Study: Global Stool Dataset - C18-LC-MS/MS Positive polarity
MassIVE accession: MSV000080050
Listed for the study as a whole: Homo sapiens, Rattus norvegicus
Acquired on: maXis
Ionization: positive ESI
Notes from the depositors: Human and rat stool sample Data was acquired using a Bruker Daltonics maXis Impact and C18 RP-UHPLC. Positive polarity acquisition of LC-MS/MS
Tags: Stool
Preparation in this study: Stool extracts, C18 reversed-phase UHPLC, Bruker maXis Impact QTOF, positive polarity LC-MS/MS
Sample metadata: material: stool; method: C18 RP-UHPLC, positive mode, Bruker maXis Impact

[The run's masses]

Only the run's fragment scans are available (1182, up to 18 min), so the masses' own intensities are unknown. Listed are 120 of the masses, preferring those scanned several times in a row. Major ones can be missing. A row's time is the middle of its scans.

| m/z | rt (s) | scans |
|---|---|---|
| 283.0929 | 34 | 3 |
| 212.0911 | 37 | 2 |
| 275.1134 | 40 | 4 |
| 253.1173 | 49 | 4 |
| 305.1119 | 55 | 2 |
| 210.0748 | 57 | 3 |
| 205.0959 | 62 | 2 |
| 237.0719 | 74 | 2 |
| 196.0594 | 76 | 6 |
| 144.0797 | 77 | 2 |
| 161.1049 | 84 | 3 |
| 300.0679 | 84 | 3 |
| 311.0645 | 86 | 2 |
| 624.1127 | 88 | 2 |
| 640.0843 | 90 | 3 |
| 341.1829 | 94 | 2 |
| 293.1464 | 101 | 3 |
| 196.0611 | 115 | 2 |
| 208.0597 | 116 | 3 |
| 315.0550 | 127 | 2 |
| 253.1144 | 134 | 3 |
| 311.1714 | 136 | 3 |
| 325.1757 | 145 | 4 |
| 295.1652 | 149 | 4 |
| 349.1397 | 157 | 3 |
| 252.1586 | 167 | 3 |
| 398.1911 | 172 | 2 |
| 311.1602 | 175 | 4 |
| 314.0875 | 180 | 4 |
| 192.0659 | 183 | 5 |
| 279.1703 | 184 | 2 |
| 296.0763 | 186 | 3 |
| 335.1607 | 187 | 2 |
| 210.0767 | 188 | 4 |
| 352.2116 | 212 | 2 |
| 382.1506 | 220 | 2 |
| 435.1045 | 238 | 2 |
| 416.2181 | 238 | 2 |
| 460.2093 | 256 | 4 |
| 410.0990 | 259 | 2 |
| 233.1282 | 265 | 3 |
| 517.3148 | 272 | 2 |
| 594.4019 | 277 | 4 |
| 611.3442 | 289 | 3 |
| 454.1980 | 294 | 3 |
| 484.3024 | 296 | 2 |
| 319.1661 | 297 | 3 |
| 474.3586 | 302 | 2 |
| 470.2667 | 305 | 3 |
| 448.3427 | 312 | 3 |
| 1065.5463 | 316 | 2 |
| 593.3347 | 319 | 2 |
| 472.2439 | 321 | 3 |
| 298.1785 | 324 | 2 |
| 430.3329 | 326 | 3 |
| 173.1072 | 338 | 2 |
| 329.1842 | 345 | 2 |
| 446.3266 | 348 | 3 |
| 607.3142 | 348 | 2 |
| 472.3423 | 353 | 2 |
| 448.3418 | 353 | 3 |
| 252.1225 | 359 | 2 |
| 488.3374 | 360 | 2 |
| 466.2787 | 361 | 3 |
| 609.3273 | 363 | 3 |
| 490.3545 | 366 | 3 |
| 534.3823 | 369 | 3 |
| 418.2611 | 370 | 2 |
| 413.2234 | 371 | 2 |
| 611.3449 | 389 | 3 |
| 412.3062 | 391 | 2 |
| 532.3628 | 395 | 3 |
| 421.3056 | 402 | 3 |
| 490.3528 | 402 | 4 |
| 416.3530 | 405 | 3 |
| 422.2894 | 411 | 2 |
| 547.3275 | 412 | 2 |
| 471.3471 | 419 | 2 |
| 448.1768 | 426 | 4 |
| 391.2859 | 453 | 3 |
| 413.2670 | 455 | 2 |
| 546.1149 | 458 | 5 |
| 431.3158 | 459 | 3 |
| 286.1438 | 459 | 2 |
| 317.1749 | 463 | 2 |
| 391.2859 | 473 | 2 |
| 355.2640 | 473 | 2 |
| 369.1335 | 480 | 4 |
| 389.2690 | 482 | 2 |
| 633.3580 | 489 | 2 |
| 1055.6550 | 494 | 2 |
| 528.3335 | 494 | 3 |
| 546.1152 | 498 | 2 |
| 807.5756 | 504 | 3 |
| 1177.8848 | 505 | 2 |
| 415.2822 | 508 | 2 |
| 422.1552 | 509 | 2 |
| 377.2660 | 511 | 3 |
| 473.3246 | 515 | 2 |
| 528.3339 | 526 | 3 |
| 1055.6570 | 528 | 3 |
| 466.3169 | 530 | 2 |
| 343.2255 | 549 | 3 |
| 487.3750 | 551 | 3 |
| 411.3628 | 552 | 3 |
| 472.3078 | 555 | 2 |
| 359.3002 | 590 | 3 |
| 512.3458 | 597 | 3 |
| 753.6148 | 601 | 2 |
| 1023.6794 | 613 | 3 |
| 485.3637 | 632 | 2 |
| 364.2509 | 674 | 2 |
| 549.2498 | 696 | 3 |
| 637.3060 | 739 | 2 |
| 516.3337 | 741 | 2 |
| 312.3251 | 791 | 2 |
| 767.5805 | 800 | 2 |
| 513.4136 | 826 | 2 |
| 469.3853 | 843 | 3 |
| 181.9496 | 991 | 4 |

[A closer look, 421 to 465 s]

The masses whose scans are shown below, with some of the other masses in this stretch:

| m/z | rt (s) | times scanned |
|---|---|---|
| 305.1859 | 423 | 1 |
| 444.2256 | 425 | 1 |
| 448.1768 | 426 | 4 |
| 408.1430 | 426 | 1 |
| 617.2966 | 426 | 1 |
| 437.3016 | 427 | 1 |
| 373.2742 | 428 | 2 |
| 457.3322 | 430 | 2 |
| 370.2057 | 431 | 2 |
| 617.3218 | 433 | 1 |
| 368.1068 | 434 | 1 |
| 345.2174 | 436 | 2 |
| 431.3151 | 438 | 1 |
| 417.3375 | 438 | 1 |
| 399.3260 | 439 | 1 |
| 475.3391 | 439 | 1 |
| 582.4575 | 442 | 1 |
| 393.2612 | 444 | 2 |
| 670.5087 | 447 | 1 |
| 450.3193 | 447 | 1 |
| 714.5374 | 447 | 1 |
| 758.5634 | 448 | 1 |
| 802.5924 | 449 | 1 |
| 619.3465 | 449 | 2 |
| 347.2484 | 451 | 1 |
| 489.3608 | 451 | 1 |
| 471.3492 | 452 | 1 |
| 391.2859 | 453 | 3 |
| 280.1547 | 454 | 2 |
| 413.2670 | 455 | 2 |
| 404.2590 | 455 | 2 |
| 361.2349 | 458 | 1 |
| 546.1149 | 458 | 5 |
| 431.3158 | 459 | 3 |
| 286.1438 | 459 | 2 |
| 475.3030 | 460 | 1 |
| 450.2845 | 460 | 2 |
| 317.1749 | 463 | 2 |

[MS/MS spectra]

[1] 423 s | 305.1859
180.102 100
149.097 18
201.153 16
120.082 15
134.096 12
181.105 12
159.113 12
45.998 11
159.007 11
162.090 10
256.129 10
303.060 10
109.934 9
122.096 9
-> Tentative composition C17H25N2O3+. Estimated probability 0.59.
Peak assignments: 180.102: C10H14NO2+; 162.090: C10H12NO+; 159.113: C7H15N2O2+; 149.097: C10H13O+; 134.096: C9H12N+; 122.096: C8H12N+

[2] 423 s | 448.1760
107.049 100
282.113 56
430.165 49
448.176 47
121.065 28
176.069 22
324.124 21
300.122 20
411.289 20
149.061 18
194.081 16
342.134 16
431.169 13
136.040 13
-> Likely formula C26H25NO6 ([M+H]+, ion C26H26NO6+). Estimated probability 0.71.
Peak assignments: 448.176: C26H26NO6+ (precursor); 430.165: C26H24NO5+; 342.134: C19H20NO5+; 324.124: C19H18NO4+; 300.122: C17H18NO4+; 282.113: C17H16NO3+; 194.081: C10H12NO3+; 176.069: C10H10NO2+; 149.061: C9H9O2+; 136.040: C7H6NO2+; 121.065: C8H9O+; 107.049: C7H7O+

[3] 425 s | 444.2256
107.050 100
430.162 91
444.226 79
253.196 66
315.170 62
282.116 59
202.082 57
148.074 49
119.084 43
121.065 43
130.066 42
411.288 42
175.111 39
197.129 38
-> Likely formula C25H31N3O3 ([M+Na]+, ion C25H31N3NaO3+). This ion alone may not settle the call. Estimated probability 0.78.
Peak assignments: 444.226: C25H31N3NaO3+ (precursor); 253.196: C19H25+; 202.082: C10H13NNaO2+; 175.111: C12H15O+; 148.074: C7H11NNaO+; 121.065: C8H9O+; 119.084: C9H11+; 107.050: C7H7O+

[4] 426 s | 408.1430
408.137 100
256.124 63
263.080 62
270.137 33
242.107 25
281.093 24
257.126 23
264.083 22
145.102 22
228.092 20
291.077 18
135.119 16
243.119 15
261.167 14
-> Fragments with one fitting formula: 145.102 C11H13+. Candidate ion formulas, none certain: C15H26N3O8S+ 0.09. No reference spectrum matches.

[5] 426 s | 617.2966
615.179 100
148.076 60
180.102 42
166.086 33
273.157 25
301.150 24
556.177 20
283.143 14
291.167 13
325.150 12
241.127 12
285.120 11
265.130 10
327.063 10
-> Likely formula C34H40N4O7 ([M+H]+, ion C34H41N4O7+). This scan alone may not settle the call. Estimated probability 0.89.
Peak assignments: 325.150: C14H21N4O5+; 301.150: C12H21N4O5+; 291.167: C11H23N4O5+; 283.143: C17H19N2O2+; 180.102: C10H14NO2+; 166.086: C9H12NO2+; 148.076: C9H10NO+
Ranked candidates for C34H40N4O7 [M+H]+: CCC1=C(C)C(Cc2[nH]c(C3c4[nH]c(Cc5[nH]c(C=O)c(C)c5CC)c(C)c4C(=O)C3C(=O)O)c(CCC(=O)O)c2C)NC1=O (in silico): 0.13; other: 0.87

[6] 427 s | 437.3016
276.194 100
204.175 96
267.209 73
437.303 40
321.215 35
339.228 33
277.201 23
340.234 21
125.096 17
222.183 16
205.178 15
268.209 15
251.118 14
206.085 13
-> Tentative composition C24H41N2O5+. Estimated probability 0.64.
Peak assignments: 437.303: C24H41N2O5+ (precursor); 339.228: C18H31N2O4+; 321.215: C18H29N2O3+; 276.194: C17H26NO2+; 204.175: C14H22N+; 125.096: C8H13O+

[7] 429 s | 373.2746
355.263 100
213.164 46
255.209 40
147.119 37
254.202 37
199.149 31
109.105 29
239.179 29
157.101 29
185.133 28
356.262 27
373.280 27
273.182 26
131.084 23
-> The ion is C24H37O3+. Estimated probability 1.00.
Peak assignments: 355.263: C24H35O2+; 255.209: C19H27+; 239.179: C18H23+; 213.164: C16H21+; 199.149: C15H19+; 185.133: C14H17+; 157.101: C12H13+

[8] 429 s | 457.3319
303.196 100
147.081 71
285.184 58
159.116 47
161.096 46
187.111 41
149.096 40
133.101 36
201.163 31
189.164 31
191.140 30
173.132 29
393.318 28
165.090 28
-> Tentative composition C29H45O4+. Estimated probability 0.82.
Peak assignments: 303.196: C19H27O3+; 285.184: C19H25O2+; 201.163: C15H21+; 189.164: C14H21+; 187.111: C13H15O+; 173.132: C13H17+; 165.090: C10H13O2+; 161.096: C11H13O+; 159.116: C12H15+; 149.096: C10H13O+; 147.081: C10H11O+; 133.101: C10H13+

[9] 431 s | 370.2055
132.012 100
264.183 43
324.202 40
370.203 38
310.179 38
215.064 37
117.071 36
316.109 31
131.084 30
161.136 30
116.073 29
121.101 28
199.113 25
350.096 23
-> Tentative composition C19H32NO4S+. This scan alone may not settle the call.

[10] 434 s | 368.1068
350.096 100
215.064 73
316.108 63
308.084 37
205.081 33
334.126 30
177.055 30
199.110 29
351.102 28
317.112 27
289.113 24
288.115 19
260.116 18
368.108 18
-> Losses from the precursor: H2O to 350.096, C2H4O2 to 308.084. Candidate ion formulas, none certain: C13H19N3NaO8+ 0.48. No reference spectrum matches.

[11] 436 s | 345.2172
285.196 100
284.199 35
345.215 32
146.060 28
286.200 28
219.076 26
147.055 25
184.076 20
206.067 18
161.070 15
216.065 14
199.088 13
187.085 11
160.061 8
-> Likely formula C20H28N2O3 ([M+H]+, ion C20H29N2O3+). Estimated probability 0.85.
Peak assignments: 345.215: C20H29N2O3+ (precursor); 285.196: C18H25N2O+; 284.199: C19H26NO+; 219.076: C11H11N2O3+; 216.065: C12H10NO3+; 187.085: C11H11N2O+; 184.076: C12H10NO+; 161.070: C9H9N2O+; 147.055: C8H7N2O+; 146.060: C9H8NO+

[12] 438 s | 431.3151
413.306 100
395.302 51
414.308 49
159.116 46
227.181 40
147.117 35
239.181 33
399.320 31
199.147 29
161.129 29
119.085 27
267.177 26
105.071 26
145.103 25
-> The ion is C27H43O4+.

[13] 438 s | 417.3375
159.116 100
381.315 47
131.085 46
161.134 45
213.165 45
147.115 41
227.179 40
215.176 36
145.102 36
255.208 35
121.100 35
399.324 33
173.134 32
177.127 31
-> The ion is C27H45O3+.

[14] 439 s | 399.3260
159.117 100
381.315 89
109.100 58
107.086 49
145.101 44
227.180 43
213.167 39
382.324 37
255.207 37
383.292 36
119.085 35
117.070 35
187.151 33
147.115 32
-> The ion is C27H43O2+. Estimated probability 0.99.
Peak assignments: 383.292: C26H39O2+; 381.315: C27H41O+; 227.180: C17H23+; 159.117: C12H15+; 145.101: C11H13+; 119.085: C9H11+; 117.070: C9H9+; 109.100: C8H13+; 107.086: C8H11+

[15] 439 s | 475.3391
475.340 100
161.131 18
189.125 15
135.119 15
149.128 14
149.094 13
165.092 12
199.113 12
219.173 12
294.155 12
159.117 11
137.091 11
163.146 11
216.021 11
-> Tentative composition C27H48NaO5+. This ion alone may not settle the call.

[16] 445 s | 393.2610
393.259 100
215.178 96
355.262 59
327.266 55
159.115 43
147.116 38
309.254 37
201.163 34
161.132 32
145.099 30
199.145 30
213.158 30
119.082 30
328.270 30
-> Tentative composition C21H38NaO5+. Estimated probability 0.50.
Peak assignments: 393.259: C21H38NaO5+ (precursor); 201.163: C15H21+; 161.132: C12H17+; 147.116: C11H15+

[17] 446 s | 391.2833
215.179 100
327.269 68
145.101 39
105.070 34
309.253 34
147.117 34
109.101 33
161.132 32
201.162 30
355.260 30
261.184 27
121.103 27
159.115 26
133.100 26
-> [M+H]+ of C24H38O4. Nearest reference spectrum 12-Ketolithocholic acid, CC(CCC(=O)O)C1CCC2C3CCC4CC(O)CCC4(C)C3CC(=O)C12C; the fit is partial, so an isomer is as likely.
Peak assignments: 355.260: C24H35O2+; 327.269: C23H35O+; 261.184: C17H25O2+; 215.179: C16H23+; 161.132: C12H17+; 147.117: C11H15+; 145.101: C11H13+; 133.100: C10H13+; 109.101: C8H13+; 105.070: C8H9+

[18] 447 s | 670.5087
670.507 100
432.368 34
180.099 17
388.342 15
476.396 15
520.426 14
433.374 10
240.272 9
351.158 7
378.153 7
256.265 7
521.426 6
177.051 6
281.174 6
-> No formula scored well. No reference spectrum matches.

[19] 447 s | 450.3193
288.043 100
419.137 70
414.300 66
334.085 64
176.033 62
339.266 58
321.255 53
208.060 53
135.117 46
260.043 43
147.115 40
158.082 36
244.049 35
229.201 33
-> Tentative composition C26H44NO5+.

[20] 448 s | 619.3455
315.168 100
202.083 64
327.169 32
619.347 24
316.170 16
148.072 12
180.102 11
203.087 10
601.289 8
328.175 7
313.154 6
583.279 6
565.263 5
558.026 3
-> Likely Stercobilinogen, CCC1C(=O)NC(Cc2[nH]c(Cc3[nH]c(CC4NC(=O)C(C)C4CC)c(C)c3CCC(=O)O)c(CCC(=O)O)c2C)C1C (C33H48N4O6, [M+Na]+). Estimated probability 0.74.
Peak assignments: 619.347: C33H48N4NaO6+ (precursor); 180.102: C10H14NO2+
Ranked candidates for C33H48N4O6 [M+Na]+: Stercobilinogen, CCC1C(=O)NC(Cc2[nH]c(Cc3[nH]c(CC4NC(=O)C(C)C4CC)c(C)c3CCC(=O)O)c(CCC(=O)O)c2C)C1C: 0.74; other: 0.26

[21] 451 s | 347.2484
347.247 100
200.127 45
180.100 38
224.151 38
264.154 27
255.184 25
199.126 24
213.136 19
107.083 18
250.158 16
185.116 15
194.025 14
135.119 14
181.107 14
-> No formula scored well. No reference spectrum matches.

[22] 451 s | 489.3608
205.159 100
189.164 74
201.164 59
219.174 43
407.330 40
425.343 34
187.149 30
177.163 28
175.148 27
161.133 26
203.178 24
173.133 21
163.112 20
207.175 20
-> [M+H]+ of C30H48O5. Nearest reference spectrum euscaphic acid, CC1(O)C(C)CCC2(C(=O)O)CCC3(C)C(=CCC4C5(C)CC(O)C(O)C(C)(C)C5CCC43C)C21; the fit is partial, so an isomer is as likely. Ambiguous: arjunic acid (CC1(C)CCC2(C(=O)O)CCC3(C)C(=CCC4C5(C)CC(O)C(O)C(C)(C)C5CCC43C)C2C1O) fits too.
Peak assignments: 425.343: C29H45O2+; 407.330: C29H43O+; 219.174: C15H23O+; 207.175: C14H23O+; 205.159: C14H21O+; 201.164: C15H21+; 189.164: C14H21+; 187.149: C14H19+; 177.163: C13H21+; 175.148: C13H19+; 173.133: C13H17+; 163.112: C11H15O+; 161.133: C12H17+

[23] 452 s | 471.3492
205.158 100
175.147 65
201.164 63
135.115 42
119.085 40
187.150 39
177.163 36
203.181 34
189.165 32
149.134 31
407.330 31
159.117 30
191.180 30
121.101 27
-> Appears at about the same time as scan 22, and together they fit one molecule, C30H48O5, as [M+H]+ there and [M+H-H2O]+ here. The ion is then C30H47O4+.
Peak assignments: 407.330: C29H43O+; 205.158: C14H21O+; 201.164: C15H21+; 191.180: C14H23+; 189.165: C14H21+; 177.163: C13H21+; 175.147: C13H19+; 159.117: C12H15+; 135.115: C10H15+; 121.101: C9H13+; 119.085: C9H11+

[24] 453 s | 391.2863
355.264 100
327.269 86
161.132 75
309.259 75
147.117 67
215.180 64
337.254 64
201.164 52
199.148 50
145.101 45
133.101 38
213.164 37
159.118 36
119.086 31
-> Neutral formula C24H38O4 ([M+H]+); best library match 12-Ketolithocholic acid, SMILES CC(CCC(=O)O)C1CCC2C3CCC4CC(O)CCC4(C)C3CC(=O)C12C. Stereochemistry is not determined.
Peak assignments: 355.264: C24H35O2+; 337.254: C24H33O+; 327.269: C23H35O+; 309.259: C23H33+; 215.180: C16H23+; 213.164: C16H21+; 201.164: C15H21+; 199.148: C15H19+; 161.132: C12H17+; 147.117: C11H15+; 145.101: C11H13+; 133.101: C10H13+; 119.086: C9H11+

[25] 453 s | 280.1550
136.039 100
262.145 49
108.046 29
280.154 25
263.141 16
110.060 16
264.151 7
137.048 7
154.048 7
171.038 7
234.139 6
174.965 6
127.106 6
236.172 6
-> The ion is C15H22NO4+. Estimated probability 0.99.
Peak assignments: 280.154: C15H22NO4+ (precursor); 262.145: C15H20NO3+; 136.039: C7H6NO2+; 110.060: C6H8NO+

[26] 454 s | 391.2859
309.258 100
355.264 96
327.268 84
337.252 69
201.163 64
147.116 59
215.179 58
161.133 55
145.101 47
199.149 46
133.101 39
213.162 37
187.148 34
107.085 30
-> Putatively 12-Ketolithocholic acid (C24H38O4, [M+H]+): CC(CCC(=O)O)C1CCC2C3CCC4CC(O)CCC4(C)C3CC(=O)C12C.
Peak assignments: 355.264: C24H35O2+; 337.252: C24H33O+; 327.268: C23H35O+; 309.258: C23H33+; 215.179: C16H23+; 213.162: C16H21+; 201.163: C15H21+; 199.149: C15H19+; 187.148: C14H19+; 161.133: C12H17+; 147.116: C11H15+; 145.101: C11H13+; 133.101: C10H13+; 107.085: C8H11+

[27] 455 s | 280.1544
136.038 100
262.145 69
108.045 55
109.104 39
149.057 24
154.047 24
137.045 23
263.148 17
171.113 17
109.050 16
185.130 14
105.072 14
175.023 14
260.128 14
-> The ion is C15H22NO4+. Some main peaks are unassigned, so the spectrum may be mixed.

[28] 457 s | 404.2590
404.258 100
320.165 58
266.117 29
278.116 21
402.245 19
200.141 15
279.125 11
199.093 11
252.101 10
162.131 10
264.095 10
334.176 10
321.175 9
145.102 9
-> Candidate ion formulas, none certain: C27H34NO2+ 0.63. Top candidate: [M+H]+ of C27H33NO2. Assuming C27H34NO2+: peaks explained: 320.165 C21H22NO2+, 278.116 C18H16NO2+, 266.117 C17H16NO2+, 252.101 C16H14NO2+, 145.102 C11H13+. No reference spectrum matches.

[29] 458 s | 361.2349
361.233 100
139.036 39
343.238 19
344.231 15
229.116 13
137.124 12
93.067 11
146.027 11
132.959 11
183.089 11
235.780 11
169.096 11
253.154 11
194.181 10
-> Tentative composition C20H34NaO4+.

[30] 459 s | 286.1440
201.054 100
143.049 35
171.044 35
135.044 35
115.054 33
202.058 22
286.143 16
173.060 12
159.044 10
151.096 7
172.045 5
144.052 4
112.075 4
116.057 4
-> Putatively Piperine (C17H19NO3, [M+H]+): O=C(C=CC=Cc1ccc2c(c1)OCO2)N1CCCCC1.
Peak assignments: 286.143: C17H20NO3+ (precursor); 201.054: C12H9O3+ from *C(=O)C=CC=Cc1ccc2c(c1)OCO2; 173.060: C11H9O2+ from *C=CC=Cc1ccc2c(c1)OCO2; 171.044: C11H7O2+; 159.044: C10H7O2+; 143.049: C10H7O+; 135.044: C8H7O2+; 115.054: C9H7+; 112.075: C6H10NO+ from *C(=O)N1CCCCC1

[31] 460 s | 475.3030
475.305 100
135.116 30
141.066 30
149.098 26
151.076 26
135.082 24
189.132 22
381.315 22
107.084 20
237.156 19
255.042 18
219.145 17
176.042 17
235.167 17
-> Tentative composition C28H43O6+. This scan alone may not settle the call. Some main peaks are unassigned, so the spectrum may be mixed.

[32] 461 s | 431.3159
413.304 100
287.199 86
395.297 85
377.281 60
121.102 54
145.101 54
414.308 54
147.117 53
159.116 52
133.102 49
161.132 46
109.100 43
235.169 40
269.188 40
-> The ion is C27H43O4+. Estimated probability 1.00.
Peak assignments: 413.304: C27H41O3+; 377.281: C27H37O+; 287.199: C19H27O2+; 269.188: C19H25O+; 235.169: C15H23O2+; 161.132: C12H17+; 159.116: C12H15+; 147.117: C11H15+; 145.101: C11H13+; 133.102: C10H13+; 109.100: C8H13+

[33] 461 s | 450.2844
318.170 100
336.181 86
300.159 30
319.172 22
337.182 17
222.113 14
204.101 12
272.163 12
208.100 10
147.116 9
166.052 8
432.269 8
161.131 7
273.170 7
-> Tentative composition C25H40NO6+. Estimated probability 0.65.
Peak assignments: 336.181: C18H26NO5+; 318.170: C18H24NO4+; 273.170: C14H25O5+; 272.163: C17H22NO2+; 222.113: C12H16NO3+; 204.101: C12H14NO2+; 161.131: C12H17+; 147.116: C11H15+

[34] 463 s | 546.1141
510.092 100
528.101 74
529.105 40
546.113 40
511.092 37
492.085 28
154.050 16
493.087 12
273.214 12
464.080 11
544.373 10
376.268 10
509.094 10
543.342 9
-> Likely formula C27H19N3O10 ([M+H]+, ion C27H20N3O10+). Estimated probability 0.83.
Peak assignments: 546.113: C27H20N3O10+ (precursor); 528.101: C27H18N3O9+; 510.092: C27H16N3O8+; 492.085: C27H14N3O7+; 154.050: C7H8NO3+
Ranked candidates for C27H19N3O10 [M+H]+: O=C(O)c1cc(N=C2C=C(Nc3ccc(O)c(C(=O)O)c3)C(=Nc3ccc(O)c(C(=O)O)c3)C=C2O)ccc1O: 0.13; other: 0.87

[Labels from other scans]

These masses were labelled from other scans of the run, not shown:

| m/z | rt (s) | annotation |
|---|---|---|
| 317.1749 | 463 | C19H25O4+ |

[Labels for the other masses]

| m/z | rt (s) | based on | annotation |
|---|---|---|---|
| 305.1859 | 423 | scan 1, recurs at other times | tentatively C17H25N2O3+ (perhaps background, or a peak's tail) |
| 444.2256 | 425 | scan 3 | probably C25H31N3O3 [M+Na]+ |
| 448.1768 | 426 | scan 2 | probably C26H25NO6 [M+H]+ |
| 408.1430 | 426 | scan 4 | unknown |
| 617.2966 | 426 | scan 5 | probably C34H40N4O7 [M+H]+ |
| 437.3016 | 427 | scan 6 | tentatively C24H41N2O5+ |
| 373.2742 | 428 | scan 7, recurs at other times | C24H37O3+ (perhaps background, or a peak's tail) |
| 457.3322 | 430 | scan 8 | tentatively C29H45O4+ |
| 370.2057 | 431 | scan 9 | tentatively C19H32NO4S+ |
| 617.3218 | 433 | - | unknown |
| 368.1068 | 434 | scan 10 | unknown |
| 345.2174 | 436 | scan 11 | probably C20H28N2O3 [M+H]+ |
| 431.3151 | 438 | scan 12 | probably C27H43O4+ |
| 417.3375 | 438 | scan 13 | probably C27H45O3+ |
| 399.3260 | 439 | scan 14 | C27H43O2+ |
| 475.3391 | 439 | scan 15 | tentatively C27H48NaO5+ |
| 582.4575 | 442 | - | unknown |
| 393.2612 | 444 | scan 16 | tentatively C21H38NaO5+ |
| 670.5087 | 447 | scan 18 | unknown |
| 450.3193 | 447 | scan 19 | tentatively C26H44NO5+ |
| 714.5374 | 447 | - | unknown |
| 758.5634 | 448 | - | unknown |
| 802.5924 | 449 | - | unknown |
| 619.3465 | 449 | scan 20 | likely Stercobilinogen, C33H48N4O6 [M+Na]+ |
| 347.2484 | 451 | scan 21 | unknown |
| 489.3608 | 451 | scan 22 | tentatively euscaphic acid or an isomer, C30H48O5 [M+H]+ |
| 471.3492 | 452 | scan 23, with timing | probably [M+H-H2O]+ of the molecule that gives 489.3608 (tentatively euscaphic acid or an isomer) |
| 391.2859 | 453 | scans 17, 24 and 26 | putatively 12-Ketolithocholic acid, C24H38O4 [M+H]+ |
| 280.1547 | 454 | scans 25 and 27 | C15H22NO4+ |
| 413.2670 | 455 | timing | probably [M+Na]+ of the molecule that gives 391.2859 (putatively 12-Ketolithocholic acid) |
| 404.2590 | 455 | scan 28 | unknown |
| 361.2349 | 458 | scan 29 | tentatively C20H34NaO4+ |
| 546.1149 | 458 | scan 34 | probably C27H19N3O10 [M+H]+ |
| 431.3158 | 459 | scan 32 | C27H43O4+ |
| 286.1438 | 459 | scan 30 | putatively Piperine, C17H19NO3 [M+H]+ |
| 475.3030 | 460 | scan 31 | tentatively C28H43O6+ (the spectrum may be mixed) |
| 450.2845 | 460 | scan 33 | tentatively C25H40NO6+ |

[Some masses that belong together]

- At 451 s, 2 masses probably come from one molecule, tentatively euscaphic acid or an isomer (C30H48O5): 489.3608 [M+H]+ and 471.3492 [M+H-H2O]+.
- At 453 s, 2 masses probably come from one molecule, putatively 12-Ketolithocholic acid (C24H38O4): 391.2859 [M+H]+ and 413.2670 [M+Na]+.